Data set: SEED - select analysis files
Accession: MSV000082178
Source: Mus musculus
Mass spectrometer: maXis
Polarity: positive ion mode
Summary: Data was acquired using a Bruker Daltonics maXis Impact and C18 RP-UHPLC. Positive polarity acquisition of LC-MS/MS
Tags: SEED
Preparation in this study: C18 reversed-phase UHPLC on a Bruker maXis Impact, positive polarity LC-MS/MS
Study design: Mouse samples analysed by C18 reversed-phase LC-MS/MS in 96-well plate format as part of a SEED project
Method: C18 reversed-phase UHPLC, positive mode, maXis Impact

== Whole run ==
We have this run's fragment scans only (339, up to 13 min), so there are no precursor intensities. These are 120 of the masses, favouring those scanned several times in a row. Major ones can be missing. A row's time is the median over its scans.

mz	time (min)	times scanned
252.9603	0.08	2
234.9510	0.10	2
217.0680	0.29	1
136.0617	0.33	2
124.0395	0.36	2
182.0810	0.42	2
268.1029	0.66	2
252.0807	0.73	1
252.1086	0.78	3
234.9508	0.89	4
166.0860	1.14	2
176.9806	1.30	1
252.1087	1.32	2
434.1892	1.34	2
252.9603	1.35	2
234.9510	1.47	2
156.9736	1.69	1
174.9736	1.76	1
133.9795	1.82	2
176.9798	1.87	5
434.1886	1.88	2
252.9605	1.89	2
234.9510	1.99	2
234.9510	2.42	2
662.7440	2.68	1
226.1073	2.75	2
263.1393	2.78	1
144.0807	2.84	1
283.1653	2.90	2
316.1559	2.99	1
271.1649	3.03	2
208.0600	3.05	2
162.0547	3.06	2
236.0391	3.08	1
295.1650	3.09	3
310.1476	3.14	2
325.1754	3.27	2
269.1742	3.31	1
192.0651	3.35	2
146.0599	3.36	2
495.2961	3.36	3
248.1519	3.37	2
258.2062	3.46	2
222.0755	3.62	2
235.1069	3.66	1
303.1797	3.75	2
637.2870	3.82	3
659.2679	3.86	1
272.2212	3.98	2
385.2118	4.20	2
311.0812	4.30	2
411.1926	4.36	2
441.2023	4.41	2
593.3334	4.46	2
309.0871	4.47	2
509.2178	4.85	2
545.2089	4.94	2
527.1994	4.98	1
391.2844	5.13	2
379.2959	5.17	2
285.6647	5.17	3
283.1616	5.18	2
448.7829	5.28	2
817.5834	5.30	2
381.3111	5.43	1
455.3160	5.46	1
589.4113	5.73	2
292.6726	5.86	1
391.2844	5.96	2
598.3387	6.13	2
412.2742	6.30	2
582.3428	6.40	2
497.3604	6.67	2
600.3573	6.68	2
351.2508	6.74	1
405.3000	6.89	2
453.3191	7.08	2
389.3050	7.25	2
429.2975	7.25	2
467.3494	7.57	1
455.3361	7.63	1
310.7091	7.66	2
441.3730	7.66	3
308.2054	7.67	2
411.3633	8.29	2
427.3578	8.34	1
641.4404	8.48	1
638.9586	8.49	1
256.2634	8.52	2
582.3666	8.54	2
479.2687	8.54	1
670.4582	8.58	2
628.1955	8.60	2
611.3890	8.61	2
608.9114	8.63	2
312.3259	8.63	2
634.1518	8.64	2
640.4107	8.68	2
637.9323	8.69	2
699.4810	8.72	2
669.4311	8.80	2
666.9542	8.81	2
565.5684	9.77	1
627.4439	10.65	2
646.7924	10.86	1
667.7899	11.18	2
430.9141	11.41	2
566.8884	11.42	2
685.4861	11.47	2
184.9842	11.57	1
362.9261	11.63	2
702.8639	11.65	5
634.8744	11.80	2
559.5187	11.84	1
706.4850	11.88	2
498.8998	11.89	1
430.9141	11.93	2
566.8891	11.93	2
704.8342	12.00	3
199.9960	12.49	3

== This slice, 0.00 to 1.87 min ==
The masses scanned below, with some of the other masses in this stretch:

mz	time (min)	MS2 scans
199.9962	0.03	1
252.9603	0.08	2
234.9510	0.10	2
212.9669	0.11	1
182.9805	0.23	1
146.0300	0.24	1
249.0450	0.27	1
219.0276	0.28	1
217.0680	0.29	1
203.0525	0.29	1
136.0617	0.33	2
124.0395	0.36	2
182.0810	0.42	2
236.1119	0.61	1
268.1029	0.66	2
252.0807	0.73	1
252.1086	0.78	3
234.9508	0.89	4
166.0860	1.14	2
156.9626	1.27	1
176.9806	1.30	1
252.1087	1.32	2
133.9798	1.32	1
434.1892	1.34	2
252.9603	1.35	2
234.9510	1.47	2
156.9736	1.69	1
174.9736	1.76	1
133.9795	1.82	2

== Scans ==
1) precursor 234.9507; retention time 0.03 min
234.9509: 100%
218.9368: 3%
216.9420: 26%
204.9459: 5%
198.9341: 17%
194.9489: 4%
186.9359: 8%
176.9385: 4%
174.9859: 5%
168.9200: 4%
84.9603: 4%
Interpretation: Reads as inorganic or metal-containing ion. Estimated probability 0.80.

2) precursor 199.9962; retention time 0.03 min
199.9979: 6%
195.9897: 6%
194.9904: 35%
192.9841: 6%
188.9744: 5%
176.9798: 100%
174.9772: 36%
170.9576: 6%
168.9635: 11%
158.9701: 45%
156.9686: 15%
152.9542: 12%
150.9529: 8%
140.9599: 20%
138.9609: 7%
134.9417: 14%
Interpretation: Reads as inorganic or metal-containing ion. Estimated probability 0.80.

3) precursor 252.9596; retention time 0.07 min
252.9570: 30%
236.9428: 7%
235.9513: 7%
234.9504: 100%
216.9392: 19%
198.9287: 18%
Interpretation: Reads as inorganic or metal-containing ion. Estimated probability 0.80.

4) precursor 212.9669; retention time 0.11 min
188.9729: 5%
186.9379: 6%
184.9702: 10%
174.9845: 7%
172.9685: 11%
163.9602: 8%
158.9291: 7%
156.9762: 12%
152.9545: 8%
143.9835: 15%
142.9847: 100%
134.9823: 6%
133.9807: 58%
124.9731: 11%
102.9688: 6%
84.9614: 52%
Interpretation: Reads as inorganic or metal-containing ion. Estimated probability 0.80.

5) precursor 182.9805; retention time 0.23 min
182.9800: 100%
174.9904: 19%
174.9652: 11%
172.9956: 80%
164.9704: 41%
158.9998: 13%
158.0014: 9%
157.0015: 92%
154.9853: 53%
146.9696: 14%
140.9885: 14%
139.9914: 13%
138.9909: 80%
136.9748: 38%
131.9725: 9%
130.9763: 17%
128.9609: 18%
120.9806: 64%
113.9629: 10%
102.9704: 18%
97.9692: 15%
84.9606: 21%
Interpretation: Reads as inorganic or metal-containing ion. Estimated probability 0.80.

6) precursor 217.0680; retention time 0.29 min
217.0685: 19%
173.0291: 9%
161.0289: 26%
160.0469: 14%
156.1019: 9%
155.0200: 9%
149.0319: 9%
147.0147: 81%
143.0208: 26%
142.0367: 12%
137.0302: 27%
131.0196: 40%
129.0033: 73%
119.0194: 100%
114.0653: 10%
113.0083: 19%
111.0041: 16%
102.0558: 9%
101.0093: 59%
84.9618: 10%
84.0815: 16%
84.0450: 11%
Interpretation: Precursor loses C2H5NO2 to 142.0367. No formula scored well. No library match.

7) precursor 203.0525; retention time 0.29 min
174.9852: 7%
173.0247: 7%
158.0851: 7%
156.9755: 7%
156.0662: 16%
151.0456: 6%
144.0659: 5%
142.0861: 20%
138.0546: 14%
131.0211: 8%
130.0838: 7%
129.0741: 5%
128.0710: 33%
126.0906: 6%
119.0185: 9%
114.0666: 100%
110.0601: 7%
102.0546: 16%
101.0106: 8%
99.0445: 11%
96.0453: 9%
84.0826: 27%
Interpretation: Low-mass fragments fit 138.0546 C7H8NO2+, 110.0601 C6H8NO+. No formula scored well. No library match.

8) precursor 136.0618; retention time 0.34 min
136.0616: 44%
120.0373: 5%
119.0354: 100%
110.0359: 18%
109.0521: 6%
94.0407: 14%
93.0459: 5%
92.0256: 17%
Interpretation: Ion formula probably C5H6N5+. The call may need more than this one scan. Estimated probability 0.84.
Peak assignments: 94.0407 C4H4N3+ loss of CH2N2 | 119.0354 C5H3N4+ loss of NH3 | 136.0616 precursor

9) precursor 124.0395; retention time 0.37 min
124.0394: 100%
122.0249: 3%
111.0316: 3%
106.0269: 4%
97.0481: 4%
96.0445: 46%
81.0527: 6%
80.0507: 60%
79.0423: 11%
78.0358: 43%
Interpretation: Composition C6H6NO2+; not identified further. A better scan would help confirm this.

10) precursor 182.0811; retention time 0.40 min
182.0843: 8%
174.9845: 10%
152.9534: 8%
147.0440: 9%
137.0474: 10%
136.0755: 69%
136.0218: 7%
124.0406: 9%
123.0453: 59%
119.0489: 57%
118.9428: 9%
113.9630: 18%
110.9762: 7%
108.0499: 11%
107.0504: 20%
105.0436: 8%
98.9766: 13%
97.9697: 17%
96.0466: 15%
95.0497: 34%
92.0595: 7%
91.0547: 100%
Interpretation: [M+H]+ of C9H11NO3, probably Tyrosine, NC(Cc1ccc(O)cc1)C(=O)O. A better scan would help confirm this. Estimated probability 0.85.
Possible structures for C9H11NO3 [M+H]+ (probability): 0.85 Tyrosine, NC(Cc1ccc(O)cc1)C(=O)O | 0.15 none of these
Peak assignments: 91.0547 C7H7+ benzyl/tropylium | 95.0497 C6H7O+ (piece *c1ccc(O)cc1) | 119.0489 C8H7O+ loss of CH5NO2 | 136.0755 C8H10NO+ tyrosine immonium | 147.0440 C9H7O2+ loss of H2O + NH3

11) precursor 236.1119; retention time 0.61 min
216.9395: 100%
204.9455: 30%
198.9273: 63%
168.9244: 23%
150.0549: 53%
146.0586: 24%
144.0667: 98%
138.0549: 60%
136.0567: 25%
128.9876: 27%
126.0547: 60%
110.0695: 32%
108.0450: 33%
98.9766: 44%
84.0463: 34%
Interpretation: Composition C9H18NO6+; not identified further. A better scan would help confirm this.

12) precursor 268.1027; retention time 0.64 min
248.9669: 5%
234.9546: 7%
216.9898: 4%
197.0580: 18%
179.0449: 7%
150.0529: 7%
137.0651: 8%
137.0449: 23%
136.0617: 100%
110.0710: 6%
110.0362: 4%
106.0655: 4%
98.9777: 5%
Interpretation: Ion formula probably C10H14N5O4+. A better scan would help confirm this. Estimated probability 0.61.
Peak assignments: 106.0655 C7H8N+ | 110.0710 C5H8N3+ | 136.0617 C5H6N5+ | 137.0449 C5H5N4O+ | 179.0449 C8H7N2O3+ loss of C2H7N3O

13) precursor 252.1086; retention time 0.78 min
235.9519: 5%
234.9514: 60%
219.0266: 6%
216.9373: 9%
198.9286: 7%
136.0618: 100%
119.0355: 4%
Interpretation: [M+H]+ of C10H13N5O3; best candidate, uncertain: Deoxyadenosine, Nc1ncnc2c1ncn2C1CC(O)C(CO)O1. Estimated probability 0.61.
Possible structures for C10H13N5O3 [M+H]+ (probability): 0.61 Deoxyadenosine, Nc1ncnc2c1ncn2C1CC(O)C(CO)O1 | 0.05 cordycepin, Nc1ncnc2c1ncn2C1OC(CO)CC1O | 0.04 5'-deoxyadenosine, CC1OC(n2cnc3c(N)ncnc32)C(O)C1O | 0.30 none of these
Peak assignments: 119.0355 C5H3N4+ | 136.0618 C5H6N5+

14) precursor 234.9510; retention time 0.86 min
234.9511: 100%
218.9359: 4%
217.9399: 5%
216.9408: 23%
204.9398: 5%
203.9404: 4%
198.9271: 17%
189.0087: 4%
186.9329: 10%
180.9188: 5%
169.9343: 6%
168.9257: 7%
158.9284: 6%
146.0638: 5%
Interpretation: Reads as inorganic or metal-containing ion. Estimated probability 0.80.

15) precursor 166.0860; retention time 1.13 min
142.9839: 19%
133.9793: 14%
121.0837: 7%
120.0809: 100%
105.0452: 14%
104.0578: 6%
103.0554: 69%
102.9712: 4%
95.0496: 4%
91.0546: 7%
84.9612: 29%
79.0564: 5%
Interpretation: Composition C9H12NO2+; not identified further. A better scan would help confirm this.

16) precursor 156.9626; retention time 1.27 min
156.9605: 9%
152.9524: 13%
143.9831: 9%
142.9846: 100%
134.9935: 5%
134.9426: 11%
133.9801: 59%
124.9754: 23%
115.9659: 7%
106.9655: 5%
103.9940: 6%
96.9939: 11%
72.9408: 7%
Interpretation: Reads as inorganic or metal-containing ion. Estimated probability 0.80.

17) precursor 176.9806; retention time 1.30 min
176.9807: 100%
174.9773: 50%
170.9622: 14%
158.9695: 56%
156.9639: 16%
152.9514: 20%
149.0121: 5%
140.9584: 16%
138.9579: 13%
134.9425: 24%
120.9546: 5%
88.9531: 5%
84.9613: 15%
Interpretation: Reads as inorganic or metal-containing ion. Estimated probability 0.80.

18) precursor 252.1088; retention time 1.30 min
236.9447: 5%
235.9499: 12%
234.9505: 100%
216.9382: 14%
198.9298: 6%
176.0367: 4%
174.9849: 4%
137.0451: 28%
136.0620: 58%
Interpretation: Ion formula probably C10H14N5O3+. Some main peaks are unassigned, so the spectrum may be mixed.

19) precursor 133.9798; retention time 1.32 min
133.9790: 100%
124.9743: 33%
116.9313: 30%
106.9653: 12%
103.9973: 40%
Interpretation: Reads as inorganic or metal-containing ion. A better scan would help confirm this. Estimated probability 0.78.

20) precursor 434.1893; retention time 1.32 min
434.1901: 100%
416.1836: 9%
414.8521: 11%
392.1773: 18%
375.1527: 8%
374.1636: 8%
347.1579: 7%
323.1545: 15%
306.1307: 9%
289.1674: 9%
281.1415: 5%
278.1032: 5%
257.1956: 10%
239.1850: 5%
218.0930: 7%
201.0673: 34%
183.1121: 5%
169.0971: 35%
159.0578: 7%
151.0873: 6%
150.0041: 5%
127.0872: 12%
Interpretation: C17H32N5O4S2+; most likely C17H31N5O4S2 as [M+H]+. No structure assigned. A better scan would help confirm this. Estimated probability 0.78.
Peak assignments: 127.0872 C6H11N2O+ | 151.0873 C8H11N2O+ | 159.0578 C6H11N2OS+ | 169.0971 C8H13N2O2+ | 183.1121 C9H15N2O2+ | 201.0673 C6H11N5OS+• | 218.0930 C11H12N3O2+ | 278.1032 C15H20NS2+ | 306.1307 C12H24N3O2S2+ | 323.1545 C15H23N4O2S+ | 347.1579 C14H27N4O2S2+ loss of C3H5NO2 | 375.1527 C15H27N4O3S2+ loss of C2H5NO | 392.1773 C15H30N5O3S2+ loss of C2H2O | 434.1901 precursor

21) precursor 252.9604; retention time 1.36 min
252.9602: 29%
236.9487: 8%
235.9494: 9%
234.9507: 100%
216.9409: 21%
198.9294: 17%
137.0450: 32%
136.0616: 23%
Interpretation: Reads as inorganic or metal-containing ion. Estimated probability 0.80.

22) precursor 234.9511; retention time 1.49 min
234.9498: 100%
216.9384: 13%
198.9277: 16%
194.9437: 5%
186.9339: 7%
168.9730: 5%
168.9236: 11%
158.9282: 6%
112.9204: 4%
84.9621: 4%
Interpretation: Reads as inorganic or metal-containing ion. Estimated probability 0.80.

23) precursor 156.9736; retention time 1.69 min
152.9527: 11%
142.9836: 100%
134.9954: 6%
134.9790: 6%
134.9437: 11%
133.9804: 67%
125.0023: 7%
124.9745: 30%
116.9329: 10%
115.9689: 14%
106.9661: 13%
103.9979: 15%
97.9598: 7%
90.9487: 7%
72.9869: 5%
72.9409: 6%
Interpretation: Reads as inorganic or metal-containing ion. Estimated probability 0.80.

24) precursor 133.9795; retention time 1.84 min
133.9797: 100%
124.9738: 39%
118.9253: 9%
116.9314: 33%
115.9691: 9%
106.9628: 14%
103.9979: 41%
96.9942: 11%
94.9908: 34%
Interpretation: Reads as inorganic or metal-containing ion. Estimated probability 0.80.

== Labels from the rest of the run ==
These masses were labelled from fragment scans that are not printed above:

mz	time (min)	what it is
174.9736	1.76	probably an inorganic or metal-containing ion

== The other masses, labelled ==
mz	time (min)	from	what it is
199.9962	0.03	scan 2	probably an inorganic or metal-containing ion
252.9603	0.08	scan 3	probably an inorganic or metal-containing ion
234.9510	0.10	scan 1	probably an inorganic or metal-containing ion
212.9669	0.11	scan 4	probably an inorganic or metal-containing ion
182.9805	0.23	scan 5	probably an inorganic or metal-containing ion
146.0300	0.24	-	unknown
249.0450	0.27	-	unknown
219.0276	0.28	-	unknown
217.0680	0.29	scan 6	unknown
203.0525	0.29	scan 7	unknown
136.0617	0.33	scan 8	tentatively C5H6N5+
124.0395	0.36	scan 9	probably C6H6NO2+
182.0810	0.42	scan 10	likely Tyrosine, C9H11NO3 [M+H]+
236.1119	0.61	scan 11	probably C9H18NO6+
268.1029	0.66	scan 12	tentatively C10H14N5O4+
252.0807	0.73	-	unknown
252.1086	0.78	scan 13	tentatively Deoxyadenosine, C10H13N5O3 [M+H]+
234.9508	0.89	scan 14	probably an inorganic or metal-containing ion
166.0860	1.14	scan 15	probably C9H12NO2+
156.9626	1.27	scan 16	probably an inorganic or metal-containing ion
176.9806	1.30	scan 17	probably an inorganic or metal-containing ion
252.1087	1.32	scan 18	tentatively C10H14N5O3+ (the spectrum may be mixed)
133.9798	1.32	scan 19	probably an inorganic or metal-containing ion
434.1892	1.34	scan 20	probably C17H31N5O4S2 [M+H]+
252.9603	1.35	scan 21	probably an inorganic or metal-containing ion
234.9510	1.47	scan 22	probably an inorganic or metal-containing ion
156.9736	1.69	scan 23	probably an inorganic or metal-containing ion
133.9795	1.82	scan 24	probably an inorganic or metal-containing ion